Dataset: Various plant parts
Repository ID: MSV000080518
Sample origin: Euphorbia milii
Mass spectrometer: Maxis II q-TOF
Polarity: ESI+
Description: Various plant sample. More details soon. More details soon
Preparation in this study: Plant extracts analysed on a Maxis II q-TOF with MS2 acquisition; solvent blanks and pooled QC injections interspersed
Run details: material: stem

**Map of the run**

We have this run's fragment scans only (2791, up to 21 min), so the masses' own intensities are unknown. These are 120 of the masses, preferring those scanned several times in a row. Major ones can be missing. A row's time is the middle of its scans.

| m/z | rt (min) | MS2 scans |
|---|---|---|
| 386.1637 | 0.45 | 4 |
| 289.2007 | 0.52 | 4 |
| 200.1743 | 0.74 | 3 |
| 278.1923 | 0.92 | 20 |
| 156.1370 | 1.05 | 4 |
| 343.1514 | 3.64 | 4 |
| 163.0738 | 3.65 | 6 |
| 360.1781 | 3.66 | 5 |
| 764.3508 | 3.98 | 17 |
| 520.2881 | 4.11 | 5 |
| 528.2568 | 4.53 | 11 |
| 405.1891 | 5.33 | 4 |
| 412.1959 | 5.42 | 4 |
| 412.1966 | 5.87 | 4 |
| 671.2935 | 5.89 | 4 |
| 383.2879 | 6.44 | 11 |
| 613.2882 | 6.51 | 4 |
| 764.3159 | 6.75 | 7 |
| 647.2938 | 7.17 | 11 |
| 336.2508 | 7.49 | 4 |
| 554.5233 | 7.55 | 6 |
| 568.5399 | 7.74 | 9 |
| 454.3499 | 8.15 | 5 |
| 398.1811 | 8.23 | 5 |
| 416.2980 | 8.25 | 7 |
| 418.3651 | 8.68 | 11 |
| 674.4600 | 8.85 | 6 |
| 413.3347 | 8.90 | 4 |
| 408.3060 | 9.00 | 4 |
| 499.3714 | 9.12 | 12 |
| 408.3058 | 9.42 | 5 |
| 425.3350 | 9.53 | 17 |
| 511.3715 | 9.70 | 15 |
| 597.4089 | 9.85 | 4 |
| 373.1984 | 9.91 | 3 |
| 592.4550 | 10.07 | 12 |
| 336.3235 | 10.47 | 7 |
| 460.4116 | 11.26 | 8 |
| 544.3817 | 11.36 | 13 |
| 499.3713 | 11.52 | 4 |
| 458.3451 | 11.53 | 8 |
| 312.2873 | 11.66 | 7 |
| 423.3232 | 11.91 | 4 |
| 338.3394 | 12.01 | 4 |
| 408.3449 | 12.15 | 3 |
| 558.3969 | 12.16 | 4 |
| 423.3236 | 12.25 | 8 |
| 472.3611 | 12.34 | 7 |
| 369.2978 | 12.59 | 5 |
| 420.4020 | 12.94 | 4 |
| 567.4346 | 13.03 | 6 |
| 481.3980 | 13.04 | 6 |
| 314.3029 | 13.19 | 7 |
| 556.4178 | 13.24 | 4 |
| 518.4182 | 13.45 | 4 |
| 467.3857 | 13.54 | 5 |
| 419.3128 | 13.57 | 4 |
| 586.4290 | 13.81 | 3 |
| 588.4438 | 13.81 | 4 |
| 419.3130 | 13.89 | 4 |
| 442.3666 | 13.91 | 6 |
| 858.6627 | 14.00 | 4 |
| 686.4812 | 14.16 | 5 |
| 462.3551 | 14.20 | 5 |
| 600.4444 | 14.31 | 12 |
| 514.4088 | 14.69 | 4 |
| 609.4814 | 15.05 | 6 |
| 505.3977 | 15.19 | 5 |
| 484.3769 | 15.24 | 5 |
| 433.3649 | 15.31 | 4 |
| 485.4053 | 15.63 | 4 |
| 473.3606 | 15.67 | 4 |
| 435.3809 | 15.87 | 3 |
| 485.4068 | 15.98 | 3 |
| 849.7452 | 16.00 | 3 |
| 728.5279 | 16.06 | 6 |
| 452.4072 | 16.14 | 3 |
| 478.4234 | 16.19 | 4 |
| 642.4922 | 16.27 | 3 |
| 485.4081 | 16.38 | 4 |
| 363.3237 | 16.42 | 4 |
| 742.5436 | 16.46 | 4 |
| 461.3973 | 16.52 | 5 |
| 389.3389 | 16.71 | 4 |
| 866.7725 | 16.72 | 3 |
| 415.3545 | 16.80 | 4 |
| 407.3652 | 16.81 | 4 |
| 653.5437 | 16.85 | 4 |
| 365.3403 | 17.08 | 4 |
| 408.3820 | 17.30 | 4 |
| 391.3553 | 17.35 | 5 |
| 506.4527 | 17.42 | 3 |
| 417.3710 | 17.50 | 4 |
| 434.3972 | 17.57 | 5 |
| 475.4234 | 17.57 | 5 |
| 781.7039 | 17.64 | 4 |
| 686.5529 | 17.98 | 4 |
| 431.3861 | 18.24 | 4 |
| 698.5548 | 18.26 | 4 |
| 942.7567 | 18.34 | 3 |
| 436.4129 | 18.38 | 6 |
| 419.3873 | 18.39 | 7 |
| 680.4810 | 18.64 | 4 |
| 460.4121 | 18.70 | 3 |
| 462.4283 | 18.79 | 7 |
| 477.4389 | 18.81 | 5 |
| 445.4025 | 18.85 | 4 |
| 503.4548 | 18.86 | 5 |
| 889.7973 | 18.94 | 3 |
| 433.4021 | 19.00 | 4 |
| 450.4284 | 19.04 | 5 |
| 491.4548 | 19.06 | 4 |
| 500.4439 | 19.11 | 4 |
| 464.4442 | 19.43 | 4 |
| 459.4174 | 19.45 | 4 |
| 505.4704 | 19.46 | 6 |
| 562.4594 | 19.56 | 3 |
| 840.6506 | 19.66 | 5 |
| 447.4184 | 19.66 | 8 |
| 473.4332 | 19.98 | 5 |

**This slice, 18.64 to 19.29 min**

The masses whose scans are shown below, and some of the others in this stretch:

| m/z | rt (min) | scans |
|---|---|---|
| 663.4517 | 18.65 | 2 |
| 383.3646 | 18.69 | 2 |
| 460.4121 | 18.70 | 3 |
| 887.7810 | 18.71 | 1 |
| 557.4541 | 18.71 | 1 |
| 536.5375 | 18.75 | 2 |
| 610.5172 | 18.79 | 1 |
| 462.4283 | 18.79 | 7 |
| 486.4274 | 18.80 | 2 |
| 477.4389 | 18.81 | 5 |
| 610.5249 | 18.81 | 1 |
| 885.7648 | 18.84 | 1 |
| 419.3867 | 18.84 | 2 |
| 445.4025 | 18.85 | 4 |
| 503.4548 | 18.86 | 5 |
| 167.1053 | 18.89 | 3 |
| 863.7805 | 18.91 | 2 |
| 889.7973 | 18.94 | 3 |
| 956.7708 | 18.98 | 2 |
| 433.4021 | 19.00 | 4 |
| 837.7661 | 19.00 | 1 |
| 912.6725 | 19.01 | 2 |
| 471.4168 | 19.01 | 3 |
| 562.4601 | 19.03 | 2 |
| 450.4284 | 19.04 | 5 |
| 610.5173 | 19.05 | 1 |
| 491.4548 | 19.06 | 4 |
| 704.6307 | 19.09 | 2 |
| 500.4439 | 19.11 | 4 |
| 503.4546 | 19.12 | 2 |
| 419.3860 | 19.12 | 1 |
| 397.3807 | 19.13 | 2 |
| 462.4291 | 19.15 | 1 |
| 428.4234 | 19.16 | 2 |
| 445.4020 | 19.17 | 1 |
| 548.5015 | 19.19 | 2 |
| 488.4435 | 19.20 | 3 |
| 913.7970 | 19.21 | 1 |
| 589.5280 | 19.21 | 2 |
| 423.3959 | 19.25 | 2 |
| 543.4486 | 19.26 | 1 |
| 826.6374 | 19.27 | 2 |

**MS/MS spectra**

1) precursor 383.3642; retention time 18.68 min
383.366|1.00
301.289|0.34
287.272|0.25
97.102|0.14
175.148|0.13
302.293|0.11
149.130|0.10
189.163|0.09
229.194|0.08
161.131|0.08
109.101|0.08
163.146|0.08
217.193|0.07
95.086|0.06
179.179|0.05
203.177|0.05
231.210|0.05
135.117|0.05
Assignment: The ion is C28H47+. Estimated probability 0.95.
Assigned peaks:
- 95.086 C7H11+
- 97.102 C7H13+
- 109.101 C8H13+
- 135.117 C10H15+
- 161.131 C12H17+
- 163.146 C12H19+
- 175.148 C13H19+
- 179.179 C13H23+
- 189.163 C14H21+ (loss of C14H26)
- 203.177 C15H23+ (loss of C13H24)
- 217.193 C16H25+ (loss of C12H22)
- 229.194 C17H25+ (loss of C11H22)
- 231.210 C17H27+ (loss of C11H20)
- 287.272 C21H35+ (loss of C7H12)
- 301.289 C22H37+ (loss of C6H10)
- 383.366 precursor

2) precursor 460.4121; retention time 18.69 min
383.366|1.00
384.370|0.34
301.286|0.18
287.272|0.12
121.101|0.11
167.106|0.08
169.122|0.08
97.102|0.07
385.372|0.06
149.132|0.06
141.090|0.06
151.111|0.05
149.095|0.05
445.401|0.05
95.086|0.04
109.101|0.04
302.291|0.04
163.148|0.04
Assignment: Likely formula C30H50O2 ([M+NH4]+, ion C30H54NO2+). Estimated probability 0.97.
Candidates for C30H50O2 [M+NH4]+, with the chance of each:
- 0.19 Campesteryl acetate, CC(=O)OC1CCC2(C)C(=CCC3C2CCC2(C)C(C(C)CCC(C)C(C)C)CCC32)C1
- 0.81 none of these
Assigned peaks:
- 95.086 C7H11+
- 97.102 C7H13+
- 109.101 C8H13+
- 121.101 C9H13+
- 141.090 C8H13O2+
- 149.095 C10H13O+
- 149.132 C11H17+
- 151.111 C10H15O+
- 167.106 C10H15O2+
- 169.122 C10H17O2+
- 287.272 C21H35+ (loss of C9H19NO2)
- 301.286 C22H37+ (loss of C8H17NO2)
- 383.366 C28H47+ (loss of C2H7NO2)

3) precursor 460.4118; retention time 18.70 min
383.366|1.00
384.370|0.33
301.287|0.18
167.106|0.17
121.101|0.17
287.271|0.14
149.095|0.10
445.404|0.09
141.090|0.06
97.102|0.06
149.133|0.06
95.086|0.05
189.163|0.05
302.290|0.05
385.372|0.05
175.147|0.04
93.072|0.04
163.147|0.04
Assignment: Likely formula C30H50O2 ([M+NH4]+, ion C30H54NO2+). Estimated probability 0.97.
Candidates for C30H50O2 [M+NH4]+, with the chance of each:
- 0.19 Campesteryl acetate, CC(=O)OC1CCC2(C)C(=CCC3C2CCC2(C)C(C(C)CCC(C)C(C)C)CCC32)C1
- 0.81 none of these
Assigned peaks:
- 95.086 C7H11+
- 97.102 C7H13+
- 121.101 C9H13+
- 141.090 C8H13O2+
- 149.095 C10H13O+
- 149.133 C11H17+
- 167.106 C10H15O2+
- 175.147 C13H19+
- 189.163 C14H21+
- 287.271 C21H35+ (loss of C9H19NO2)
- 301.287 C22H37+ (loss of C8H17NO2)
- 383.366 C28H47+ (loss of C2H7NO2)

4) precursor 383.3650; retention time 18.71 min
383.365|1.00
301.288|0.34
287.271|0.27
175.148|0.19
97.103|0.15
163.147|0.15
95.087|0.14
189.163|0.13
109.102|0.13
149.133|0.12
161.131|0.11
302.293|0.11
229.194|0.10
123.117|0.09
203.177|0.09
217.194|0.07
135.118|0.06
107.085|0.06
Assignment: The ion is C28H47+. Estimated probability 0.95. Likely class: Steroids and steroid derivatives.
Assigned peaks:
- 95.087 C7H11+
- 97.103 C7H13+
- 107.085 C8H11+
- 109.102 C8H13+
- 123.117 C9H15+
- 135.118 C10H15+
- 149.133 C11H17+
- 161.131 C12H17+
- 163.147 C12H19+
- 175.148 C13H19+
- 189.163 C14H21+ (loss of C14H26)
- 203.177 C15H23+ (loss of C13H24)
- 217.194 C16H25+ (loss of C12H22)
- 229.194 C17H25+ (loss of C11H22)
- 287.271 C21H35+ (loss of C7H12)
- 301.288 C22H37+ (loss of C6H10)
- 383.365 precursor

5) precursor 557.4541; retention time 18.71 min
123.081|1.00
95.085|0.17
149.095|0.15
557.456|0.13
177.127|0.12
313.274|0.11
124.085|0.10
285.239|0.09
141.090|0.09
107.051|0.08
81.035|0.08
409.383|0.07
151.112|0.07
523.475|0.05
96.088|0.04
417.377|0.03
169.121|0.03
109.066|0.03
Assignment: By mass alone: 81.035 C5H5O+. Tentative formulas, best first: C31H61N2O6+, score 0.16. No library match.

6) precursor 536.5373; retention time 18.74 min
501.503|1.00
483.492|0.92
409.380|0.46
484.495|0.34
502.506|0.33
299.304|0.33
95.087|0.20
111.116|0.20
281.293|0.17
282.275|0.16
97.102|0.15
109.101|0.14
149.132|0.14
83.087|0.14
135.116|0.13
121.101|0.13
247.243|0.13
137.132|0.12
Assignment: Mass differences fit H2O + NH3 to 501.503. By mass alone: 111.116 C8H15+, 97.102 C7H13+, 95.087 C7H11+, 83.087 C6H11+. No formula scored well. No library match.

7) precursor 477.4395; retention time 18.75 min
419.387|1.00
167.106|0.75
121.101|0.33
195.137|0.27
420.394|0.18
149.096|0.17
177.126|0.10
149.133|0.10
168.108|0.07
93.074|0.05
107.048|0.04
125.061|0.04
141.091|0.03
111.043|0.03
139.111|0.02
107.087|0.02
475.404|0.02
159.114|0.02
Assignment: The ion is C30H57N2O2+. This ion alone may not settle the call. Estimated probability 0.92.
Assigned peaks:
- 107.048 C7H7O+
- 121.101 C9H13+
- 149.096 C10H13O+
- 149.133 C11H17+
- 167.106 C10H15O2+
- 177.126 C12H17O+
- 195.137 C12H19O2+
- 419.387 C28H51O2+ (loss of C2H6N2)

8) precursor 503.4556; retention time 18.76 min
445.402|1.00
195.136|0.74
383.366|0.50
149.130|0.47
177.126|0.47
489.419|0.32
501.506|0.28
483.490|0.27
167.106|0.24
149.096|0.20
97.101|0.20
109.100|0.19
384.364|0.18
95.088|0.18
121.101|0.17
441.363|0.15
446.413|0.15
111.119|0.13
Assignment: The ion is C32H59N2O2+. This ion alone may not settle the call. Estimated probability 0.95.
Assigned peaks:
- 97.101 C7H13+
- 109.100 C8H13+
- 121.101 C9H13+
- 149.096 C10H13O+
- 149.130 C11H17+
- 167.106 C10H15O2+
- 177.126 C12H17O+
- 195.136 C12H19O2+
- 384.364 C27H46N+ (loss of C5H13NO2)
- 445.402 C30H53O2+ (loss of C2H6N2)

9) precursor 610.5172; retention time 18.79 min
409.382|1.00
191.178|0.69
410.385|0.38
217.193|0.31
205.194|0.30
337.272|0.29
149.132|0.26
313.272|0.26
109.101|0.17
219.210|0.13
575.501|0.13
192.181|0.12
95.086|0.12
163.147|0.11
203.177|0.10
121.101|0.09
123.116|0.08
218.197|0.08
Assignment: Likely formula C40H64O3 ([M+NH4]+, ion C40H68NO3+). Estimated probability 0.95.
Assigned peaks:
- 95.086 C7H11+
- 109.101 C8H13+
- 121.101 C9H13+
- 123.116 C9H15+
- 149.132 C11H17+
- 163.147 C12H19+
- 191.178 C14H23+
- 203.177 C15H23+
- 205.194 C15H25+
- 217.193 C16H25+
- 219.210 C16H27+
- 313.272 C19H37O3+
- 337.272 C21H37O3+
- 409.382 C30H49+

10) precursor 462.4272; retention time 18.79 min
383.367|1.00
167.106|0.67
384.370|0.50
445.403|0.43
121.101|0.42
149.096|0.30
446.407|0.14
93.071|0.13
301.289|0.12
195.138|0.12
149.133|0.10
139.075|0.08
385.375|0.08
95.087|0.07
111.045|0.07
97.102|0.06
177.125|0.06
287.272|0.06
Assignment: Mass differences fit NH3 to 445.403. Tentative formulas, best first: C30H56NO2+, score 0.79. Assuming C30H56NO2+: fragments: 445.403 C30H53O2+, 383.367 C28H47+, 301.289 C22H37+, 287.272 C21H35+, 195.138 C12H19O2+, 177.125 C12H17O+, 167.106 C10H15O2+, 149.133 C11H17+, 149.096 C10H13O+, 139.075 C8H11O2+, 121.101 C9H13+, 111.045 C6H7O2+, 97.102 C7H13+, 95.087 C7H11+, 93.071 C7H9+. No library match.

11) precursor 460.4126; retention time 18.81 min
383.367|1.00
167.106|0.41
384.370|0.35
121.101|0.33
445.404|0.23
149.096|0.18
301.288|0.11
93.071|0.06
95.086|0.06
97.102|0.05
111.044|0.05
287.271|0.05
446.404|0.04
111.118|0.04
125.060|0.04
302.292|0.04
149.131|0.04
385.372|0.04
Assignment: Likely formula C30H50O2 ([M+NH4]+, ion C30H54NO2+). Estimated probability 0.97.
Candidates for C30H50O2 [M+NH4]+, with the chance of each:
- 0.19 Campesteryl acetate, CC(=O)OC1CCC2(C)C(=CCC3C2CCC2(C)C(C(C)CCC(C)C(C)C)CCC32)C1
- 0.81 none of these
Assigned peaks:
- 93.071 C7H9+
- 95.086 C7H11+
- 97.102 C7H13+
- 111.044 C6H7O2+
- 121.101 C9H13+
- 149.096 C10H13O+
- 167.106 C10H15O2+
- 287.271 C21H35+ (loss of C9H19NO2)
- 301.288 C22H37+ (loss of C8H17NO2)
- 383.367 C28H47+ (loss of C2H7NO2)
- 446.404 C29H52NO2+ (loss of CH2)

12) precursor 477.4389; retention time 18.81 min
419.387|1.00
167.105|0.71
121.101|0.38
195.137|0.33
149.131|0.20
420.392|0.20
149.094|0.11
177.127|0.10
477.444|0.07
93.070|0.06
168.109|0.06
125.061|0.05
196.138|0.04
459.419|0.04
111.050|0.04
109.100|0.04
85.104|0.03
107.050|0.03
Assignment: The ion is C30H57N2O2+. This ion alone may not settle the call. Estimated probability 0.90.
Assigned peaks:
- 93.070 C7H9+
- 121.101 C9H13+
- 125.061 C7H9O2+
- 149.094 C10H13O+
- 149.131 C11H17+
- 167.105 C10H15O2+
- 177.127 C12H17O+
- 195.137 C12H19O2+
- 419.387 C28H51O2+ (loss of C2H6N2)
- 477.444 precursor

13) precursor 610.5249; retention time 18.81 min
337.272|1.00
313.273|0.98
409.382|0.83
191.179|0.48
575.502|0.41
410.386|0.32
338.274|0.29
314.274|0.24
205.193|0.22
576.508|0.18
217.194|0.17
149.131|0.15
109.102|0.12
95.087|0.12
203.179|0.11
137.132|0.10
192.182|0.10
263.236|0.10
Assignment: The ion is C40H68NO3+. Estimated probability 0.96. Likely class: Prenol lipids.
Assigned peaks:
- 95.087 C7H11+
- 109.102 C8H13+
- 137.132 C10H17+
- 149.131 C11H17+
- 191.179 C14H23+
- 203.179 C15H23+
- 205.193 C15H25+
- 217.194 C16H25+
- 263.236 C18H31O+
- 313.273 C19H37O3+
- 337.272 C21H37O3+
- 409.382 C30H49+

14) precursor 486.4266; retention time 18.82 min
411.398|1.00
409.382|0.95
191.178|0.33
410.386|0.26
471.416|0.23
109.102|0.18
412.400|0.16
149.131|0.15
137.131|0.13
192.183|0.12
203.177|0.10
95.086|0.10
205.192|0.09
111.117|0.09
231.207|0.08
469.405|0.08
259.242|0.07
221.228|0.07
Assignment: Likely formula C32H52O2 ([M+NH4]+, ion C32H56NO2+). Estimated probability 0.81. Likely class: Prenol lipids. This scan alone may not settle the call.
Assigned peaks:
- 95.086 C7H11+
- 109.102 C8H13+
- 111.117 C8H15+
- 137.131 C10H17+
- 149.131 C11H17+
- 191.178 C14H23+
- 203.177 C15H23+
- 205.192 C15H25+
- 221.228 C16H29+
- 259.242 C19H31+
- 409.382 C30H49+ (loss of C2H7NO2)
- 411.398 C30H51+ (loss of C2H5NO2)
- 469.405 C32H53O2+ (loss of NH3)

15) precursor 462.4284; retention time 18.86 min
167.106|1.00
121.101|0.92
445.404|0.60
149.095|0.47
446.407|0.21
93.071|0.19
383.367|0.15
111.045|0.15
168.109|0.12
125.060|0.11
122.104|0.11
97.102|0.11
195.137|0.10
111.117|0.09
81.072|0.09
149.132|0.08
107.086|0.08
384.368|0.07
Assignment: Formula only (level 4): ion C30H56NO2+; adduct uncertain.
Assigned peaks:
- 93.071 C7H9+
- 97.102 C7H13+
- 107.086 C8H11+
- 111.045 C6H7O2+
- 111.117 C8H15+
- 121.101 C9H13+
- 125.060 C7H9O2+
- 149.095 C10H13O+
- 149.132 C11H17+
- 167.106 C10H15O2+
- 195.137 C12H19O2+
- 383.367 C28H47+
- 445.404 C30H53O2+ (loss of NH3)

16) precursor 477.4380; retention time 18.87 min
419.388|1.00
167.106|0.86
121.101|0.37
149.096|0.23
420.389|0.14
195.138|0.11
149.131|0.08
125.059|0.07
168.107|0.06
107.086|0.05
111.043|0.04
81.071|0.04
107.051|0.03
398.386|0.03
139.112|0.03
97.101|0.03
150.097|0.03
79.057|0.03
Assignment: Tentative formulas, best first: C30H57N2O2+, score 0.15. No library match.

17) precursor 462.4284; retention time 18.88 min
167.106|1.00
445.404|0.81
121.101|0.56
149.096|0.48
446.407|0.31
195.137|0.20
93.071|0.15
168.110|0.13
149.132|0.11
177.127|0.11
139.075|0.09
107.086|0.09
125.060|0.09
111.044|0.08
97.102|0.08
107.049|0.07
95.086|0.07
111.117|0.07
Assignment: The ion is best explained as C30H56NO2+.
Assigned peaks:
- 93.071 C7H9+
- 95.086 C7H11+
- 97.102 C7H13+
- 107.049 C7H7O+
- 107.086 C8H11+
- 111.044 C6H7O2+
- 111.117 C8H15+
- 121.101 C9H13+
- 125.060 C7H9O2+
- 139.075 C8H11O2+
- 149.096 C10H13O+
- 149.132 C11H17+
- 167.106 C10H15O2+
- 177.127 C12H17O+
- 195.137 C12H19O2+
- 445.404 C30H53O2+ (loss of NH3)

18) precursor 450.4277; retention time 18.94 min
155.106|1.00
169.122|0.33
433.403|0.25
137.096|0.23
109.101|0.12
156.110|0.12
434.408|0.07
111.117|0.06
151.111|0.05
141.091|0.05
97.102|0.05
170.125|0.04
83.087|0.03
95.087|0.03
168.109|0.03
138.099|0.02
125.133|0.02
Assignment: Mass differences fit NH3 to 433.403. Tentative formulas, best first: C29H56NO2+, score 0.79. Assuming C29H56NO2+: fragment formulas: 433.403 C29H53O2+, 169.122 C10H17O2+, 155.106 C9H15O2+, 151.111 C10H15O+, 141.091 C8H13O2+, 137.096 C9H13O+, 111.117 C8H15+, 109.101 C8H13+, 97.102 C7H13+. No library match.

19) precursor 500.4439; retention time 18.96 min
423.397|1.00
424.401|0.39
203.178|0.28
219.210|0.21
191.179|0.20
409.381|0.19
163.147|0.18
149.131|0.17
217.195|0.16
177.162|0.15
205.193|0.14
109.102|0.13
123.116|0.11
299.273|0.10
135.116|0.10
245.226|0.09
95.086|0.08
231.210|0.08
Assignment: Likely formula C33H54O2 ([M+NH4]+, ion C33H58NO2+). Estimated probability 0.96.
Assigned peaks:
- 95.086 C7H11+
- 109.102 C8H13+
- 123.116 C9H15+
- 135.116 C10H15+
- 149.131 C11H17+
- 163.147 C12H19+
- 177.162 C13H21+
- 191.179 C14H23+
- 203.178 C15H23+
- 205.193 C15H25+
- 217.195 C16H25+
- 219.210 C16H27+
- 231.210 C17H27+
- 245.226 C18H29+
- 299.273 C22H35+
- 409.381 C30H49+ (loss of C3H9NO2)
- 423.397 C31H51+ (loss of C2H7NO2)

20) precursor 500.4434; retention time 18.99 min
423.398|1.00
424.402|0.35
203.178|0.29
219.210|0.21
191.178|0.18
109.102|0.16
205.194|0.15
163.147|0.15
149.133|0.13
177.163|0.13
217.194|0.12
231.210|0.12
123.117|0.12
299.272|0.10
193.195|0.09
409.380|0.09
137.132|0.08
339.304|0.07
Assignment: Likely formula C33H54O2 ([M+NH4]+, ion C33H58NO2+). Estimated probability 0.96.
Assigned peaks:
- 109.102 C8H13+
- 123.117 C9H15+
- 137.132 C10H17+
- 149.133 C11H17+
- 163.147 C12H19+
- 177.163 C13H21+
- 191.178 C14H23+
- 193.195 C14H25+
- 203.178 C15H23+
- 205.194 C15H25+
- 217.194 C16H25+
- 219.210 C16H27+
- 231.210 C17H27+
- 299.272 C22H35+
- 339.304 C25H39+ (loss of C8H19NO2)
- 409.380 C30H49+ (loss of C3H9NO2)
- 423.398 C31H51+ (loss of C2H7NO2)

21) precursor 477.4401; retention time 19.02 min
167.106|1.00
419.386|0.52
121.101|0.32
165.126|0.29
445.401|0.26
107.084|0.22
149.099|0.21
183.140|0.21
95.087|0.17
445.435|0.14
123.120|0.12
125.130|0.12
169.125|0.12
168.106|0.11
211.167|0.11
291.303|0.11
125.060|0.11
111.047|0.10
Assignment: Best ion formula, uncertain: C30H57N2O2+. This ion alone may not settle the call. Estimated probability 0.86.
Assigned peaks:
- 95.087 C7H11+
- 107.084 C8H11+
- 121.101 C9H13+
- 125.060 C7H9O2+
- 165.126 C11H17O+
- 167.106 C10H15O2+
- 183.140 C11H19O2+
- 211.167 C13H23O2+
- 291.303 C21H39+ (loss of C9H18N2O2)
- 419.386 C28H51O2+ (loss of C2H6N2)

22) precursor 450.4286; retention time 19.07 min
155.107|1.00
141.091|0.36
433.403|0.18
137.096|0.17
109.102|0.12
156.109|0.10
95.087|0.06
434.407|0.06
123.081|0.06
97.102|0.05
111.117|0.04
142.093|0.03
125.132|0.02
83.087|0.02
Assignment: Formula only (level 4): ion C29H56NO2+; adduct uncertain.
Assigned peaks:
- 95.087 C7H11+
- 97.102 C7H13+
- 109.102 C8H13+
- 123.081 C8H11O+
- 137.096 C9H13O+
- 141.091 C8H13O2+
- 155.107 C9H15O2+
- 433.403 C29H53O2+ (loss of NH3)

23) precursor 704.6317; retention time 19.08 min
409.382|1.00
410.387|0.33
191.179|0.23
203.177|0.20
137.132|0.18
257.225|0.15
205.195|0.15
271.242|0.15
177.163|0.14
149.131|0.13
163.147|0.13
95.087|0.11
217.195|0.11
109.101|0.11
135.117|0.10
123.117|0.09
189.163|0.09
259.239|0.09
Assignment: Likely formula C48H78O2 ([M+NH4]+, ion C48H82NO2+). Estimated probability 0.92.
Candidates for C48H78O2 [M+NH4]+, with the chance of each:
- 0.05 C=C(C)C1CCC2(C)CCC3(C)C(CCC4C5(C)CCC(OC(=O)CCCCCCCC=CCC=CCC=CCC)C(C)(C)C5CCC43C)C12
- 0.04 CCCCCC=CCC=CCC=CCCCCC(=O)OC1CCC2(C)C3=C(CCC2C1(C)C)C1(C)CCC(C(C)CCC=C(C)C)C1(C)CC3
- 0.04 CCC=CCC=CCC=CCCCCCCCC(=O)OC1CCC2(C)C(CCC3(C)C2CC=C2C4C(C)C(C)CCC4(C)CCC23C)C1(C)C
- 0.87 none of these
Assigned peaks:
- 95.087 C7H11+
- 109.101 C8H13+
- 123.117 C9H15+
- 135.117 C10H15+
- 137.132 C10H17+
- 149.131 C11H17+
- 163.147 C12H19+
- 177.163 C13H21+
- 189.163 C14H21+
- 191.179 C14H23+
- 203.177 C15H23+
- 205.195 C15H25+
- 217.195 C16H25+
- 257.225 C19H29+
- 259.239 C19H31+
- 271.242 C20H31+
- 409.382 C30H49+

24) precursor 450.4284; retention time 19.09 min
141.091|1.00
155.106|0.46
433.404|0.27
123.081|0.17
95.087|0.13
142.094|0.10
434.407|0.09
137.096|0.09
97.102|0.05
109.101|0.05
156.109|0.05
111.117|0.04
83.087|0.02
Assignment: Level 4: C29H56NO2+.
Assigned peaks:
- 95.087 C7H11+
- 97.102 C7H13+
- 109.101 C8H13+
- 123.081 C8H11O+
- 137.096 C9H13O+
- 141.091 C8H13O2+
- 155.106 C9H15O2+
- 433.404 C29H53O2+ (loss of NH3)

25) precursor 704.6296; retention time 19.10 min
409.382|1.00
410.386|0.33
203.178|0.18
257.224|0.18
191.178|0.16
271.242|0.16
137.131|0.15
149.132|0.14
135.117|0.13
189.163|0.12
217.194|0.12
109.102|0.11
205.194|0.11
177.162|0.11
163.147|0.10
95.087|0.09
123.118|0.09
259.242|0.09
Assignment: Likely formula C48H78O2 ([M+NH4]+, ion C48H82NO2+). Estimated probability 0.90.
Candidates for C48H78O2 [M+NH4]+, with the chance of each:
- 0.09 C=C(C)C1CCC2(C)CCC3(C)C(CCC4C5(C)CCC(OC(=O)CCCCCCCC=CCC=CCC=CCC)C(C)(C)C5CCC43C)C12
- 0.05 CCC=CCC=CCC=CCCCCCCCC(=O)OC1CCC2(C)C(CCC3(C)C2CC=C2C4C(C)C(C)CCC4(C)CCC23C)C1(C)C
- 0.86 none of these
Assigned peaks:
- 95.087 C7H11+
- 109.102 C8H13+
- 123.118 C9H15+
- 135.117 C10H15+
- 137.131 C10H17+
- 149.132 C11H17+
- 163.147 C12H19+
- 177.162 C13H21+
- 189.163 C14H21+
- 191.178 C14H23+
- 203.178 C15H23+
- 205.194 C15H25+
- 217.194 C16H25+
- 257.224 C19H29+
- 259.242 C19H31+
- 271.242 C20H31+
- 409.382 C30H49+

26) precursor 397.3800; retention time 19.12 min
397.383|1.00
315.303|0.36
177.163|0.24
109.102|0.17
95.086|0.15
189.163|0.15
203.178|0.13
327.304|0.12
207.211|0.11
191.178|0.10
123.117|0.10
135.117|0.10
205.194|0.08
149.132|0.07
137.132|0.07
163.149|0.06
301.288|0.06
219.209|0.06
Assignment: The ion is C29H49+. Estimated probability 0.97.
Assigned peaks:
- 95.086 C7H11+
- 109.102 C8H13+
- 123.117 C9H15+
- 135.117 C10H15+
- 137.132 C10H17+
- 149.132 C11H17+
- 163.149 C12H19+
- 177.163 C13H21+
- 189.163 C14H21+
- 191.178 C14H23+
- 203.178 C15H23+ (loss of C14H26)
- 205.194 C15H25+ (loss of C14H24)
- 207.211 C15H27+ (loss of C14H22)
- 219.209 C16H27+ (loss of C13H22)
- 301.288 C22H37+ (loss of C7H12)
- 315.303 C23H39+ (loss of C6H10)
- 327.304 C24H39+ (loss of C5H10)
- 397.383 precursor

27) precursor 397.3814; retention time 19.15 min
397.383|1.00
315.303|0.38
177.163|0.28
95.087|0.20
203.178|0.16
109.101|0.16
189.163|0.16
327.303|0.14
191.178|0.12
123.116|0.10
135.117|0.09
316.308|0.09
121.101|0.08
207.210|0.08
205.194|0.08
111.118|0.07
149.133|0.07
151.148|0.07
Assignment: The ion is C29H49+. Estimated probability 0.97.
Assigned peaks:
- 95.087 C7H11+
- 109.101 C8H13+
- 111.118 C8H15+
- 121.101 C9H13+
- 123.116 C9H15+
- 135.117 C10H15+
- 149.133 C11H17+
- 151.148 C11H19+
- 177.163 C13H21+
- 189.163 C14H21+
- 191.178 C14H23+
- 203.178 C15H23+ (loss of C14H26)
- 205.194 C15H25+ (loss of C14H24)
- 207.210 C15H27+ (loss of C14H22)
- 315.303 C23H39+ (loss of C6H10)
- 327.303 C24H39+ (loss of C5H10)
- 397.383 precursor

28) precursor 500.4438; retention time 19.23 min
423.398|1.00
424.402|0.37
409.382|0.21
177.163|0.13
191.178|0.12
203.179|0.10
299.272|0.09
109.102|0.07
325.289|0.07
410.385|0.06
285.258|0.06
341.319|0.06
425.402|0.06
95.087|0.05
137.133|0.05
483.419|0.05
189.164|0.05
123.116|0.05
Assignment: Likely formula C33H54O2 ([M+NH4]+, ion C33H58NO2+). Estimated probability 0.98.
Assigned peaks:
- 95.087 C7H11+
- 109.102 C8H13+
- 123.116 C9H15+
- 137.133 C10H17+
- 177.163 C13H21+
- 189.164 C14H21+
- 191.178 C14H23+
- 203.179 C15H23+
- 285.258 C21H33+
- 299.272 C22H35+
- 325.289 C24H37+ (loss of C9H21NO2)
- 341.319 C25H41+ (loss of C8H17NO2)
- 409.382 C30H49+ (loss of C3H9NO2)
- 423.398 C31H51+ (loss of C2H7NO2)
- 483.419 C33H55O2+ (loss of NH3)

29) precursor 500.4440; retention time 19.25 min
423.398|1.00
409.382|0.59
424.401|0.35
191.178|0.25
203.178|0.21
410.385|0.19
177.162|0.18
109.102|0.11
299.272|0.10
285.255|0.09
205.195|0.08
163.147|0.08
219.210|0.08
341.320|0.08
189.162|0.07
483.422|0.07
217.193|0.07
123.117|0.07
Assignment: Likely formula C33H54O2 ([M+NH4]+, ion C33H58NO2+). Estimated probability 0.99.
Assigned peaks:
- 109.102 C8H13+
- 123.117 C9H15+
- 163.147 C12H19+
- 177.162 C13H21+
- 189.162 C14H21+
- 191.178 C14H23+
- 203.178 C15H23+
- 205.195 C15H25+
- 217.193 C16H25+
- 219.210 C16H27+
- 285.255 C21H33+
- 299.272 C22H35+
- 341.320 C25H41+ (loss of C8H17NO2)
- 409.382 C30H49+ (loss of C3H9NO2)
- 423.398 C31H51+ (loss of C2H7NO2)
- 483.422 C33H55O2+ (loss of NH3)

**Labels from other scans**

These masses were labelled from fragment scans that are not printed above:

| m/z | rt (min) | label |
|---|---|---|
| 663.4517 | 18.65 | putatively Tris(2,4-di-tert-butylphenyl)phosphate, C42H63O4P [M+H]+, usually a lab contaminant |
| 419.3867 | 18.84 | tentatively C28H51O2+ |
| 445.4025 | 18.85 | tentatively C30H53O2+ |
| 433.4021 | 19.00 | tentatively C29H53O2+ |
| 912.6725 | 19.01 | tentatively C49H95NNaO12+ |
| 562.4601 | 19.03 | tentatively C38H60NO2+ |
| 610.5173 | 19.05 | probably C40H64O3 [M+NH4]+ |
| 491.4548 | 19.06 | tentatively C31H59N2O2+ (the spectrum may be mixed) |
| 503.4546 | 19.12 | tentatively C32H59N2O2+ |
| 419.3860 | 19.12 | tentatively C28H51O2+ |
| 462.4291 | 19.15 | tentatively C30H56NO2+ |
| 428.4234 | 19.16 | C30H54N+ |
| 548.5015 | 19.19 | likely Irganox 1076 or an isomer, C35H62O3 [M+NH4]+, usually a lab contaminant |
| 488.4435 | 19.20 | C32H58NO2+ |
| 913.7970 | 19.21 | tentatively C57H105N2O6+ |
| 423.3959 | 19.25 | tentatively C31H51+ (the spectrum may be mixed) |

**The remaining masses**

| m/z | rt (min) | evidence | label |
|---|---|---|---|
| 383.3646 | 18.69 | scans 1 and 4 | C28H47+ |
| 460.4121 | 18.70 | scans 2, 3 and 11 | probably C30H50O2 [M+NH4]+ |
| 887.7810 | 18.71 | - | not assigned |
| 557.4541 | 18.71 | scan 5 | not assigned |
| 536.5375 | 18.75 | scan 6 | not assigned |
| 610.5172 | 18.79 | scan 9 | probably C40H64O3 [M+NH4]+ |
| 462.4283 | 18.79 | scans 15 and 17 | C30H56NO2+ |
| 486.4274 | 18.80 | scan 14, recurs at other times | probably C32H52O2 [M+NH4]+ (perhaps background, or a peak's tail) |
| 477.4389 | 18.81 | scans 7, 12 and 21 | probably C30H57N2O2+ |
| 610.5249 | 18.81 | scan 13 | C40H68NO3+ |
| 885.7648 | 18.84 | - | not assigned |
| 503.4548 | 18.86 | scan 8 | probably C32H59N2O2+ |
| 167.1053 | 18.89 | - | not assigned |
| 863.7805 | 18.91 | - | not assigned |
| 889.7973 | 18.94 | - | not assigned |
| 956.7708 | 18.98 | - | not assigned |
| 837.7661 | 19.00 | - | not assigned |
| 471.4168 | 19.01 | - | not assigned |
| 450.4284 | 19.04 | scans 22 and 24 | C29H56NO2+ |
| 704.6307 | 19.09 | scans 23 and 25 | probably C48H78O2 [M+NH4]+ |
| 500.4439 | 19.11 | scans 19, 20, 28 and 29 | probably C33H54O2 [M+NH4]+ |
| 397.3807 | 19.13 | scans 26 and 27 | C29H49+ |
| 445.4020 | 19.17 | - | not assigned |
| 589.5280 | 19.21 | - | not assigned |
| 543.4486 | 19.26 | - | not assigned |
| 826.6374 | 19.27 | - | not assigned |